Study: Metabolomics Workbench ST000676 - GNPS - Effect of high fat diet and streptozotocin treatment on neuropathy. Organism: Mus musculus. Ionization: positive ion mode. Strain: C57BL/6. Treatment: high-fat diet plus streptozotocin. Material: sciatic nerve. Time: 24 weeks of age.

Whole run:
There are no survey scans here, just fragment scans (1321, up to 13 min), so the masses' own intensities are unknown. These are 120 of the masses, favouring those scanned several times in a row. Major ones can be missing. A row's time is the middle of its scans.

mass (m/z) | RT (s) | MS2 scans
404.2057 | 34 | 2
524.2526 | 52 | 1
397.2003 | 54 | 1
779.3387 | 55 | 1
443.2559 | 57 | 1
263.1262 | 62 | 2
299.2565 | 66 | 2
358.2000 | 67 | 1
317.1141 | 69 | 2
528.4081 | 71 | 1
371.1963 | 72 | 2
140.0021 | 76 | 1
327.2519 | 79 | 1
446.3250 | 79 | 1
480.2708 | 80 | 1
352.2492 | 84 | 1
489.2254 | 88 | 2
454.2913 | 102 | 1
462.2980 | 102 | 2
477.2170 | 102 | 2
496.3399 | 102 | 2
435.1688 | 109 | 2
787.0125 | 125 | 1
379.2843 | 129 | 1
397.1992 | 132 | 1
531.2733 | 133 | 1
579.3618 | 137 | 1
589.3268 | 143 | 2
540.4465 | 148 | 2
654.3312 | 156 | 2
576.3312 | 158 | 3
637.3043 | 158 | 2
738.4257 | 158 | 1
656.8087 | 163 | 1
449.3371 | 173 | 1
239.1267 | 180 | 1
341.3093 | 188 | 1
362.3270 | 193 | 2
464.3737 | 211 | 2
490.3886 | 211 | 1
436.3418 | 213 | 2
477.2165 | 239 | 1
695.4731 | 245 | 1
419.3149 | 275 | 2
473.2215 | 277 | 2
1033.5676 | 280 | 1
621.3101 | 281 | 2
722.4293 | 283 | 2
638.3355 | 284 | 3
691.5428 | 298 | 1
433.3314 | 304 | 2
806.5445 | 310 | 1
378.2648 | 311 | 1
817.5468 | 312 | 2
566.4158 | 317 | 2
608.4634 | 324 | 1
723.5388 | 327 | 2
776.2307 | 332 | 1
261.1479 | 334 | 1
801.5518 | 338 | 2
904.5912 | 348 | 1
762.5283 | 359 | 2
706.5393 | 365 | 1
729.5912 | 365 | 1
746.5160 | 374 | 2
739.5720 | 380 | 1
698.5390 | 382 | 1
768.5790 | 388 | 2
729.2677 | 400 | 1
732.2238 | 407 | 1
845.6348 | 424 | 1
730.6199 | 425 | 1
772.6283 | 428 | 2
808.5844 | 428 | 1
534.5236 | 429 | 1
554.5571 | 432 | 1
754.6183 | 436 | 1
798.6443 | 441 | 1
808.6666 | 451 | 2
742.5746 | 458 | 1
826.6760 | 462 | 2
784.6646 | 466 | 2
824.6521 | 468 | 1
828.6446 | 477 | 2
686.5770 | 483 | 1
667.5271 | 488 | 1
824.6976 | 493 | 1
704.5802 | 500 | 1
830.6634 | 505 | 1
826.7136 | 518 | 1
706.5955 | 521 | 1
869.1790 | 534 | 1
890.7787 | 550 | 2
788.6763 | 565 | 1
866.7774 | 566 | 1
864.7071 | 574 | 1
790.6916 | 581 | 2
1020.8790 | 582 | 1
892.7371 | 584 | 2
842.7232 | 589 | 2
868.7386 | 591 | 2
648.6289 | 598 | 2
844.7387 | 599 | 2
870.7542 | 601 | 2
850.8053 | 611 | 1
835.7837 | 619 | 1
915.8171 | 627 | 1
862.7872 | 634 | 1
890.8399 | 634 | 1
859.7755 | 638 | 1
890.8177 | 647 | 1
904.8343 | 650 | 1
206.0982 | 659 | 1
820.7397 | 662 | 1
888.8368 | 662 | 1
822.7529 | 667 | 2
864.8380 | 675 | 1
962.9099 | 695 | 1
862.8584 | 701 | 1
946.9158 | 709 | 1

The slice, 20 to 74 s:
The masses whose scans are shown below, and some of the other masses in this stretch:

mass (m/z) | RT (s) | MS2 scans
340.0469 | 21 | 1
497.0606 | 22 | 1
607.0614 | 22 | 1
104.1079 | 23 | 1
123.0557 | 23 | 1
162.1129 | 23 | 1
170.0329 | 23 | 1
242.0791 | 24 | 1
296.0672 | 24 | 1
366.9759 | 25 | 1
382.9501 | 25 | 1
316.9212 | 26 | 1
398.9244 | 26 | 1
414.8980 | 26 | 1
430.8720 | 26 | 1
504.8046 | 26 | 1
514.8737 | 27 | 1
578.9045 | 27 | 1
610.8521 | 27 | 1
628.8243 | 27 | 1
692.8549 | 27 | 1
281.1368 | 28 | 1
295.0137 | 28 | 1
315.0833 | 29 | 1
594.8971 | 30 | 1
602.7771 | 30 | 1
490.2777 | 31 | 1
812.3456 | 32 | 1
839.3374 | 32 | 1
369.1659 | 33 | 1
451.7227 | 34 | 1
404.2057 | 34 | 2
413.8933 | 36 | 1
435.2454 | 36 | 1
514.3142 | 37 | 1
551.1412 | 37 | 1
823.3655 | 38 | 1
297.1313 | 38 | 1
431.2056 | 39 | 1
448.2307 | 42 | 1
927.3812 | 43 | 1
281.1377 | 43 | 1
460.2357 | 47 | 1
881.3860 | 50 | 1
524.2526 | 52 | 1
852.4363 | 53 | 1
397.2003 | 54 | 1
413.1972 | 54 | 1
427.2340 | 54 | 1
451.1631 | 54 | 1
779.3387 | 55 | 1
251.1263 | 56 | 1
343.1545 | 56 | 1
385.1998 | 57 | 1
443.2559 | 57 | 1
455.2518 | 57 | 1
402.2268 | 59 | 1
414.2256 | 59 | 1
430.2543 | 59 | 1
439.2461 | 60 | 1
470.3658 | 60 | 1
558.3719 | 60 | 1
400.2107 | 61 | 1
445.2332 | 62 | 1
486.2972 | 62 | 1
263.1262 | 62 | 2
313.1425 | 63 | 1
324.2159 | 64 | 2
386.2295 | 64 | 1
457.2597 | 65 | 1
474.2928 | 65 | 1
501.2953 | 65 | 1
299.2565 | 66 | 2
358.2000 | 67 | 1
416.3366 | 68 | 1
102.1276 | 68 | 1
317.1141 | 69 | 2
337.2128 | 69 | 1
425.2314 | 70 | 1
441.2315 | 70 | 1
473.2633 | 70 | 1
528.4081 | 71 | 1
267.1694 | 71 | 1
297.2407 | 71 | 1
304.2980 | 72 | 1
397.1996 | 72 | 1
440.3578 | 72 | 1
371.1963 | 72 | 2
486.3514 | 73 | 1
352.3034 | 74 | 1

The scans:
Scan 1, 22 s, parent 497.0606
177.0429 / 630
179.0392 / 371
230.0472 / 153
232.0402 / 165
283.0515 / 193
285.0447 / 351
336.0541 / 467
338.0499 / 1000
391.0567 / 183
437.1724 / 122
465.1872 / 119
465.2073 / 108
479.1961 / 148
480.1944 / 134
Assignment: Reads as inorganic or metal-containing ion. A better scan would help confirm this. (p = 0.60)

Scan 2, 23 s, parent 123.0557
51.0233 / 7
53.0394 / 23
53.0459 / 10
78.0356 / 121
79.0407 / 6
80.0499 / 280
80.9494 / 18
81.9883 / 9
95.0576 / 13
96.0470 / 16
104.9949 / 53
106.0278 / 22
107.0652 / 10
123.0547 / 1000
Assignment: Putatively Nicotinamide (C6H6N2O, [M+H]+): NC(=O)c1cccnc1.
Peak formulas, by exact mass:
  m/z 53.0394 C4H5+ (loss of C2H2N2O)
  m/z 80.0499 C5H6N+ (loss of HNCO)
  m/z 106.0278 C6H4NO+ (loss of NH3)
  m/z 123.0547 precursor

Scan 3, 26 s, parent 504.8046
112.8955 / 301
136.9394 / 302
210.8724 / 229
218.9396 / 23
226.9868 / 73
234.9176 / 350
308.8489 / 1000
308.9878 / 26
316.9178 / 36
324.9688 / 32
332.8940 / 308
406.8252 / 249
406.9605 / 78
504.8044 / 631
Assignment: Reads as inorganic or metal-containing ion. (p = 0.80)

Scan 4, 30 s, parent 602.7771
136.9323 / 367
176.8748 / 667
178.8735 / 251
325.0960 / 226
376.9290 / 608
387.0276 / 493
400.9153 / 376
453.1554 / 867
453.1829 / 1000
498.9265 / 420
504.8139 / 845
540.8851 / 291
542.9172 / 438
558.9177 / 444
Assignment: Reads as inorganic or metal-containing ion. A better scan would help confirm this. (p = 0.65)

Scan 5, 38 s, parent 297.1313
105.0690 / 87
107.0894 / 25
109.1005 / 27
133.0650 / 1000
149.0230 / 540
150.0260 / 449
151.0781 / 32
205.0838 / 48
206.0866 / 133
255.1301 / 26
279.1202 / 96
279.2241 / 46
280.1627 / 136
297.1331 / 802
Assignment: C15H21O6+; most likely C15H20O6 as [M+H]+. No structure assigned. (p = 0.94). Likely class: Benzene and substituted derivatives.
Peak formulas, by exact mass:
  m/z 105.0690 C8H9+
  m/z 133.0650 C9H9O+
  m/z 149.0230 C8H5O3+
  m/z 279.1202 C15H19O5+ (loss of H2O)
  m/z 297.1331 precursor

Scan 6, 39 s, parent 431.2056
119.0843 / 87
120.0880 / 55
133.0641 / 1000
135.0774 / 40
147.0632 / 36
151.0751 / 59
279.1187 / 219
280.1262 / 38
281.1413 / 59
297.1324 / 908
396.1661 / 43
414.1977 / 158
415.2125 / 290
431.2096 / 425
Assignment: C24H31O7+; most likely C24H30O7 as [M+H]+. No structure assigned. (p = 0.97).
Peak formulas, by exact mass:
  m/z 119.0843 C9H11+
  m/z 133.0641 C9H9O+
  m/z 151.0751 C9H11O2+
  m/z 297.1324 C15H21O6+
  m/z 431.2096 precursor

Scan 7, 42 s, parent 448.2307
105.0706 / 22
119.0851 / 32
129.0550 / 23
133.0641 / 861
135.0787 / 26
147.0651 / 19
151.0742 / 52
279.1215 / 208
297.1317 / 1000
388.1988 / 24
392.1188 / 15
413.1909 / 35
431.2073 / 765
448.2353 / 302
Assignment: Elutes with scan 6, and the two masses fit one molecule, C24H30O7, as [M+H]+ there and [M+NH4]+ here. That would make the ion C24H34NO7+.
Peak formulas, by exact mass:
  m/z 133.0641 C9H9O+
  m/z 151.0742 C9H11O2+
  m/z 279.1215 C15H19O5+
  m/z 297.1317 C15H21O6+
  m/z 431.2073 C24H31O7+ (loss of NH3)
  m/z 448.2353 precursor

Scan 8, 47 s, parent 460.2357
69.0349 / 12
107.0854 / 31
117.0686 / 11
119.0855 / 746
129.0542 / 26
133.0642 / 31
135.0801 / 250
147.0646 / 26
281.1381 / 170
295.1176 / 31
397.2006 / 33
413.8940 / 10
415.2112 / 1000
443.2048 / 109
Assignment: Tentative composition C25H34NO7+. A better scan would help confirm this. (p = 0.77).
Peak formulas, by exact mass:
  m/z 119.0855 C9H11+
  m/z 135.0801 C9H11O+
  m/z 281.1381 C15H21O5+
  m/z 415.2112 C24H31O6+ (loss of CH3NO)
  m/z 443.2048 C25H31O7+ (loss of NH3)

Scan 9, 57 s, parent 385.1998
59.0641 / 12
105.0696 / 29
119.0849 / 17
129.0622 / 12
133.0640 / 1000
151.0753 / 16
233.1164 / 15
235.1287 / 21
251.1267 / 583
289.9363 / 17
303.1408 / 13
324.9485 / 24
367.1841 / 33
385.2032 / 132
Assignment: C23H29O5+; most likely C23H28O5 as [M+H]+. No structure assigned. (p = 0.86).
Peak formulas, by exact mass:
  m/z 133.0640 C9H9O+
  m/z 251.1267 C14H19O4+
  m/z 385.2032 precursor

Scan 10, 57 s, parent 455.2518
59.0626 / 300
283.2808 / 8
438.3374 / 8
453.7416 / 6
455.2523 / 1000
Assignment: Tentative composition C26H35N2O5+. This ion alone may not settle the call.

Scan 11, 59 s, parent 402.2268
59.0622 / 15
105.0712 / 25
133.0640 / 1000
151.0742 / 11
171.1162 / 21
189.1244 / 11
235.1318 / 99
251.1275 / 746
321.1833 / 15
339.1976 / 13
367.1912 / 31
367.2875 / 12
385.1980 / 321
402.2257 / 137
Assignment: Comes out with scan 9, and together they fit one molecule, C23H28O5, as [M+H]+ there and [M+NH4]+ here. The ion is then C23H32NO5+.
Peak formulas, by exact mass:
  m/z 133.0640 C9H9O+
  m/z 235.1318 C14H19O3+
  m/z 251.1275 C14H19O4+
  m/z 385.1980 C23H29O5+ (loss of NH3)
  m/z 402.2257 precursor

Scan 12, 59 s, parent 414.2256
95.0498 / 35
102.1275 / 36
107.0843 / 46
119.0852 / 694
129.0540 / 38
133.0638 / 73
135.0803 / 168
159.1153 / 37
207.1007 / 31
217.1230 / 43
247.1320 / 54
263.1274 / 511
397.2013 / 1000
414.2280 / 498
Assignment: C24H32NO5+; most likely C24H28O5 as [M+NH4]+. No structure assigned. (p = 0.88).
Peak formulas, by exact mass:
  m/z 107.0843 C8H11+
  m/z 119.0852 C9H11+
  m/z 133.0638 C9H9O+
  m/z 135.0803 C9H11O+
  m/z 217.1230 C14H17O2+
  m/z 247.1320 C15H19O3+
  m/z 263.1274 C15H19O4+
  m/z 397.2013 C24H29O5+ (loss of NH3)
  m/z 414.2280 precursor

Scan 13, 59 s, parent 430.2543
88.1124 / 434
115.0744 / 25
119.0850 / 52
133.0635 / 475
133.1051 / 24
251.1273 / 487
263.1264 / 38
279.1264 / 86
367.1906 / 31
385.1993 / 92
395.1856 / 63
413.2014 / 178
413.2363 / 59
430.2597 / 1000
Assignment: Small ions: 119.0850 C9H11+, 88.1124 C5H14N+.

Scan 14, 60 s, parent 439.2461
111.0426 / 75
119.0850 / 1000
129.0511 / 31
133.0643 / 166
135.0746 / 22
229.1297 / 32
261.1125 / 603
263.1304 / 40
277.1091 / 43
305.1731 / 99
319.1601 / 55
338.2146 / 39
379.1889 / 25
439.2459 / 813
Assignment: Tentative composition C27H35O5+. (p = 0.57).
Peak formulas, by exact mass:
  m/z 119.0850 C9H11+
  m/z 133.0643 C9H9O+
  m/z 261.1125 C15H17O4+
  m/z 305.1731 C18H25O4+
  m/z 439.2459 precursor

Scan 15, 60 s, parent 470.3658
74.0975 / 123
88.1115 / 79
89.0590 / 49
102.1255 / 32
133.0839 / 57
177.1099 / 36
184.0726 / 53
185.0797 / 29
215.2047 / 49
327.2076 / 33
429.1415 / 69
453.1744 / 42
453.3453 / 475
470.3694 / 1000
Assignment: Tentative composition C23H52NO8+.

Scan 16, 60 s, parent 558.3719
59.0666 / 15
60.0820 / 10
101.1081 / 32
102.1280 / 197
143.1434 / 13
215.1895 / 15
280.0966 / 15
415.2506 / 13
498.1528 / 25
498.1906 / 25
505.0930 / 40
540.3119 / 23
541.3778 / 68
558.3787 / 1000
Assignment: Small ions: 143.1434 C9H19O+, 102.1280 C6H16N+, 101.1081 C5H13N2+.

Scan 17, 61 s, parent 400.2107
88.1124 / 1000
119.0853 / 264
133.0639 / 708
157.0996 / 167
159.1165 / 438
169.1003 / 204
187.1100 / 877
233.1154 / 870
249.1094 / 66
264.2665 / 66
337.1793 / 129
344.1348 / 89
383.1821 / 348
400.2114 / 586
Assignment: Composition C23H30NO5+; not identified further. (p = 0.99).
Peak formulas, by exact mass:
  m/z 119.0853 C9H11+
  m/z 133.0639 C9H9O+
  m/z 159.1165 C12H15+
  m/z 169.1003 C13H13+
  m/z 187.1100 C13H15O+
  m/z 233.1154 C14H17O3+
  m/z 337.1793 C22H25O3+ (loss of CH5NO2)
  m/z 383.1821 C23H27O5+ (loss of NH3)
  m/z 400.2114 precursor

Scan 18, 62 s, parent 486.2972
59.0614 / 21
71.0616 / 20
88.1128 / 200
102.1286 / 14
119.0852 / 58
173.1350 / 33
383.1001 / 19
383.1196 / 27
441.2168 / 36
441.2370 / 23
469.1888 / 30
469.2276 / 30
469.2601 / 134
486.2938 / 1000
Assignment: Formula candidates: C25H45NO6P+, score 0.16. Losses from the precursor: C2H7N to 441.2370. Small ions: 119.0852 C9H11+, 102.1286 C6H16N+, 88.1128 C5H14N+.

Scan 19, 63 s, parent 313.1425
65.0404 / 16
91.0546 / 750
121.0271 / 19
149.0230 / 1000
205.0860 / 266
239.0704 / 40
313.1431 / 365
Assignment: Likely Benzyl butyl phthalate, CCCCOC(=O)c1ccccc1C(=O)OCc1ccccc1 or a close isomer (C19H20O4, [M+H]+). (p = 0.72). Likely class: Benzene and substituted derivatives.
Peak formulas, by exact mass:
  m/z 91.0546 C7H7+
  m/z 149.0230 C8H5O3+
  m/z 205.0860 C12H13O3+
  m/z 239.0704 C15H11O3+ (loss of C4H10O)
  m/z 313.1431 precursor

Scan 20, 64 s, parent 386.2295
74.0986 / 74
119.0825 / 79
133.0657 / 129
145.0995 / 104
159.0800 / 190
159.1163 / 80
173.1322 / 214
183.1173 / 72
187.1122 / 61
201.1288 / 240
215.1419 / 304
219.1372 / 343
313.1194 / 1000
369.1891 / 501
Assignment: Small ions: 173.1322 C13H17+, 159.1163 C12H15+.

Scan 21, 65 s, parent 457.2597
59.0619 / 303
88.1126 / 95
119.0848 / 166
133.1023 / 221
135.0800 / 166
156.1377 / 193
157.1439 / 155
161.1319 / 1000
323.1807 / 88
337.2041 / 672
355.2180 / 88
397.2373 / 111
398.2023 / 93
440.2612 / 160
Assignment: Tentative composition C27H37O6+. This ion alone may not settle the call.

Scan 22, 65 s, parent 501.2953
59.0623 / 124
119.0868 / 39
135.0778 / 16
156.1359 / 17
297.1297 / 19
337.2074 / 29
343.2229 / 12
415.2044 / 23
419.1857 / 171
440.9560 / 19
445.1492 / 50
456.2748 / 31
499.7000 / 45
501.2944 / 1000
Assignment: Losses from the precursor: CH3NO to 456.2748.

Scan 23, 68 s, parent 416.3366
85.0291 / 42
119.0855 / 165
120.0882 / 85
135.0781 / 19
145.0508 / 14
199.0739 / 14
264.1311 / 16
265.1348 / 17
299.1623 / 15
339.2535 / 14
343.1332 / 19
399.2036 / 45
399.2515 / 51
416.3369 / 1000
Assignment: Composition C23H46NO5+; not identified further.

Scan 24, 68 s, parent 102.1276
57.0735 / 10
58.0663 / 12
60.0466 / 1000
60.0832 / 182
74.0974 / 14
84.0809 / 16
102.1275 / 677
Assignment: Tentative composition C6H16N+.

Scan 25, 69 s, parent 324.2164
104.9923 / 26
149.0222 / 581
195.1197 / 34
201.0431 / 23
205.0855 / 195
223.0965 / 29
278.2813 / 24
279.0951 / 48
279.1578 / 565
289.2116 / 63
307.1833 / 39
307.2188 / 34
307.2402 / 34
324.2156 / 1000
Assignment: Tentative composition C18H30NO4+. A better scan would help confirm this. (p = 0.89).
Peak formulas, by exact mass:
  m/z 149.0222 C8H5O3+
  m/z 223.0965 C12H15O4+
  m/z 279.1578 C16H23O4+ (loss of C2H7N)
  m/z 324.2156 precursor

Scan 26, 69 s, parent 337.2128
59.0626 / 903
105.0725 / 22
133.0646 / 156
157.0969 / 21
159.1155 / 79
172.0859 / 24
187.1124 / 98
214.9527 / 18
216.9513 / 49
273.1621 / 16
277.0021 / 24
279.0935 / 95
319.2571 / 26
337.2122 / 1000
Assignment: Tentative composition C18H34KO3+. This ion alone may not settle the call.

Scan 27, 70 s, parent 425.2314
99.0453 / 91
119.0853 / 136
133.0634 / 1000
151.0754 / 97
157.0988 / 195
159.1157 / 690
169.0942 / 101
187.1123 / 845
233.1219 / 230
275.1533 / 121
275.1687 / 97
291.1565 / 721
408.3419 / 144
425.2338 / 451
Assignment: Small ions: 119.0853 C9H11+.

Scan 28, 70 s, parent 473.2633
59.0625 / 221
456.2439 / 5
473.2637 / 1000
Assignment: Composition C22H43NaO7P+; not identified further. This ion alone may not settle the call.

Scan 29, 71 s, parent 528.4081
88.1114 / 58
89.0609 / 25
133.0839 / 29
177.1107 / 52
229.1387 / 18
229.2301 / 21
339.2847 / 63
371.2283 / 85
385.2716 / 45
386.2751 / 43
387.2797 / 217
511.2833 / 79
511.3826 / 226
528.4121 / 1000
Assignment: Tentative composition C26H58NO9+. A better scan would help confirm this.

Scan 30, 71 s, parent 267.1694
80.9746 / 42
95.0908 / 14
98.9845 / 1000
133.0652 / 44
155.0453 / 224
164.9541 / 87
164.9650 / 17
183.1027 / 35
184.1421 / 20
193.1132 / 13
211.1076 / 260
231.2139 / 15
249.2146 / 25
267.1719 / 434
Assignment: Likely Tributyl phosphate, CCCCOP(=O)(OCCCC)OCCCC (C12H27O4P, [M+H]+). (p = 0.77). Likely class: Organic phosphoric acids and derivatives.
Structure candidates for C12H27O4P [M+H]+, most likely first:
  Tributyl phosphate, CCCCOP(=O)(OCCCC)OCCCC: 77%
  Triisobutyl phosphate, CC(C)COP(=O)(OCC(C)C)OCC(C)C: 6%
  none of these: 17%
Peak formulas, by exact mass:
  m/z 98.9845 H4O4P+
  m/z 155.0453 C4H12O4P+
  m/z 211.1076 C8H20O4P+ (piece *OP(=O)(OCCCC)OCCCC)
  m/z 267.1719 precursor

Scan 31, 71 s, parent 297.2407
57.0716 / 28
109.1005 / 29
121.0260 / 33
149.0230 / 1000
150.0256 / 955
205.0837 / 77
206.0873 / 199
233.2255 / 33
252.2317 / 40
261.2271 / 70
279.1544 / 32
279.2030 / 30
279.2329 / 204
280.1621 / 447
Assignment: Tentative composition C18H33O3+. This spectrum alone may not be enough to confirm it.

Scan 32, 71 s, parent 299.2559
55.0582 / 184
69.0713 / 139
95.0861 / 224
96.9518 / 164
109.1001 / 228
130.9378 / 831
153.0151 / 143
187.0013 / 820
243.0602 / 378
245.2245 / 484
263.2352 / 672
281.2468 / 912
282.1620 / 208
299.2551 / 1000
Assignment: Tentative composition C18H35O3+. A better scan would help confirm this.

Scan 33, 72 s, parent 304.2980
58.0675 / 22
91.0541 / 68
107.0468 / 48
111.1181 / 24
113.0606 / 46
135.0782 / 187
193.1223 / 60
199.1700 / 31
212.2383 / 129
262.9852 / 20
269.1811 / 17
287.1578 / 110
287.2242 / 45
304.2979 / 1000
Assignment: Tentative composition C21H38N+. A better scan would help confirm this.

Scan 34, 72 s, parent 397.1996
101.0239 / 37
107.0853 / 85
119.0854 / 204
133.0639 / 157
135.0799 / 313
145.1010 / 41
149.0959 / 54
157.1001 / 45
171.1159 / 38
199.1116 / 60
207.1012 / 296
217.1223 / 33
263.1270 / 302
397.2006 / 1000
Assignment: Tentative composition C24H29O5+. (p = 0.58).
Structure candidates for C24H30O6 [M+H-H2O]+, most likely first:
  Dimethyldibenzylidene sorbitol, Cc1ccc(C2OC3COC(c4ccc(C)c(C)c4)OC3C(C(O)CO)O2)cc1C: 10%
  Cc1cc(C)cc(C2OC3COC(c4cc(C)cc(C)c4)OC3C(C(O)CO)O2)c1: 3%
  none of these: 87%
Peak formulas, by exact mass:
  m/z 101.0239 C4H5O3+
  m/z 107.0853 C8H11+
  m/z 119.0854 C9H11+
  m/z 133.0639 C9H9O+
  m/z 135.0799 C9H11O+
  m/z 145.1010 C11H13+
  m/z 149.0959 C10H13O+
  m/z 157.1001 C12H13+
  m/z 171.1159 C13H15+
  m/z 199.1116 C14H15O+
  m/z 207.1012 C12H15O3+
  m/z 217.1223 C14H17O2+
  m/z 263.1270 C15H19O4+
  m/z 397.2006 precursor

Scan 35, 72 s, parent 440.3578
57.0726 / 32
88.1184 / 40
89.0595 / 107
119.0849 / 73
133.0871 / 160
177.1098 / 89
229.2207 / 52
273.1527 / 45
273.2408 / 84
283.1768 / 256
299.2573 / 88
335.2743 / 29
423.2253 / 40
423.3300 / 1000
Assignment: Losses from the precursor: NH3 to 423.3300. Small ions: 119.0849 C9H11+, 89.0595 C4H9O2+.

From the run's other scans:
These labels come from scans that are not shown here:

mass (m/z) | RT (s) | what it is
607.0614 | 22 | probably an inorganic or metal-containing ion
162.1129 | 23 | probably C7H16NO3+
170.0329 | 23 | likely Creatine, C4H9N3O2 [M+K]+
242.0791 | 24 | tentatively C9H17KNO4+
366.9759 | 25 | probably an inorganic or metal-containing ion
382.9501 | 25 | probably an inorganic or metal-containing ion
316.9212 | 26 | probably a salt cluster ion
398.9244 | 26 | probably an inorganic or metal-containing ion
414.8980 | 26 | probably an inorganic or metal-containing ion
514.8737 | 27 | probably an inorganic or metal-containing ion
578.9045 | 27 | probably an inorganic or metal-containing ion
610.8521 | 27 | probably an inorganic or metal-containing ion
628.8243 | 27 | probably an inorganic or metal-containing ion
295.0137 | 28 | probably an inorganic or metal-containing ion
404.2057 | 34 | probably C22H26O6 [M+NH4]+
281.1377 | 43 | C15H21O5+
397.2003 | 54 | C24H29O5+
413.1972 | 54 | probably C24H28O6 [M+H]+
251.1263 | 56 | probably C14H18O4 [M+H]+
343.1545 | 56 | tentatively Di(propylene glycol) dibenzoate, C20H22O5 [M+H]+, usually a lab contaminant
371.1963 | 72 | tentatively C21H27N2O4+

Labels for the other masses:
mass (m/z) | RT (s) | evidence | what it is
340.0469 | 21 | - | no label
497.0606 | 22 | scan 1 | probably an inorganic or metal-containing ion
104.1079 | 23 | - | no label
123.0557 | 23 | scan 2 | putatively Nicotinamide, C6H6N2O [M+H]+
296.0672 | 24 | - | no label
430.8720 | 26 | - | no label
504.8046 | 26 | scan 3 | probably an inorganic or metal-containing ion
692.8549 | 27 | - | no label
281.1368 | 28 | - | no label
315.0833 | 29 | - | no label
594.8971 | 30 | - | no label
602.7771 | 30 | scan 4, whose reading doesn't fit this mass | no label
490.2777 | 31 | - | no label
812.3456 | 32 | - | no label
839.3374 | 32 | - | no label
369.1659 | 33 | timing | probably [M+H-H2O]+ of the molecule that gives 404.2057 (C22H26O6)
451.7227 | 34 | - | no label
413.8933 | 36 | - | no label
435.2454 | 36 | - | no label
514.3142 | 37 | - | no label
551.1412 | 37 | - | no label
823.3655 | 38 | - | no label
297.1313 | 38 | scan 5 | probably C15H20O6 [M+H]+
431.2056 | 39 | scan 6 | probably C24H30O7 [M+H]+
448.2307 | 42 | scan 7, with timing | probably [M+NH4]+ of the molecule that gives 431.2056 (C24H30O7)
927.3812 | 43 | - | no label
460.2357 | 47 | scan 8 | tentatively C25H34NO7+
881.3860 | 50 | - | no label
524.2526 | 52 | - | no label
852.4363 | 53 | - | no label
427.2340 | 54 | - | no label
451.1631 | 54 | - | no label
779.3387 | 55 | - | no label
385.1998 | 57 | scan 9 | probably C23H28O5 [M+H]+
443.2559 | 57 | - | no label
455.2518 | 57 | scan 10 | tentatively C26H35N2O5+
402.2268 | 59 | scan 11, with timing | probably [M+NH4]+ of the molecule that gives 385.1998 (C23H28O5)
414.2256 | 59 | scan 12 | probably C24H28O5 [M+NH4]+
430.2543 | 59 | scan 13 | no label
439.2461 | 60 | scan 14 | tentatively C27H35O5+
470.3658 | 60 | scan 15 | tentatively C23H52NO8+
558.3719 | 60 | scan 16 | no label
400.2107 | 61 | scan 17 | C23H30NO5+
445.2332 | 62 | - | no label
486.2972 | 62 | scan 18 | no label
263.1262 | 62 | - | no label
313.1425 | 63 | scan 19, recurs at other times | likely Benzyl butyl phthalate or an isomer, C19H20O4 [M+H]+, usually a lab contaminant (perhaps background, or a peak's tail)
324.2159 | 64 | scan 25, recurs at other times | tentatively C18H30NO4+ (perhaps background, or a peak's tail)
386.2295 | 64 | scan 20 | no label
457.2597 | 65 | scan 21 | tentatively C27H37O6+
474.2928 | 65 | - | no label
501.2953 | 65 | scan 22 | no label
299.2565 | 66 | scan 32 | tentatively C18H35O3+
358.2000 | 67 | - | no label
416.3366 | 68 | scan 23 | probably C23H46NO5+
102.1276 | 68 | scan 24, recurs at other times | tentatively C6H16N+ (perhaps background, or a peak's tail)
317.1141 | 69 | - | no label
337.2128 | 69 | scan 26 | tentatively C18H34KO3+
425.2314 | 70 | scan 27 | no label
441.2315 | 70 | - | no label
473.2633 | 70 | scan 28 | probably C22H43NaO7P+
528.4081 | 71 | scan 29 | tentatively C26H58NO9+
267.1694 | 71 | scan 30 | likely Tributyl phosphate, C12H27O4P [M+H]+, usually a lab contaminant
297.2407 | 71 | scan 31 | tentatively C18H33O3+
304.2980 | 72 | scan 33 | tentatively C21H38N+
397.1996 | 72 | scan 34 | tentatively C24H29O5+
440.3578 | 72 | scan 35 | no label
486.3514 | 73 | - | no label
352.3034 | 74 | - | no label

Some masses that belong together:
- At 34 s, 2 masses probably come from one molecule, C22H26O6: 404.2057 [M+NH4]+ and 369.1659 [M+H-H2O]+.
- At 39 s, 2 masses probably come from one molecule, C24H30O7: 431.2056 [M+H]+ and 448.2307 [M+NH4]+.
- At 57 s, 2 masses probably come from one molecule, C23H28O5: 385.1998 [M+H]+ and 402.2268 [M+NH4]+.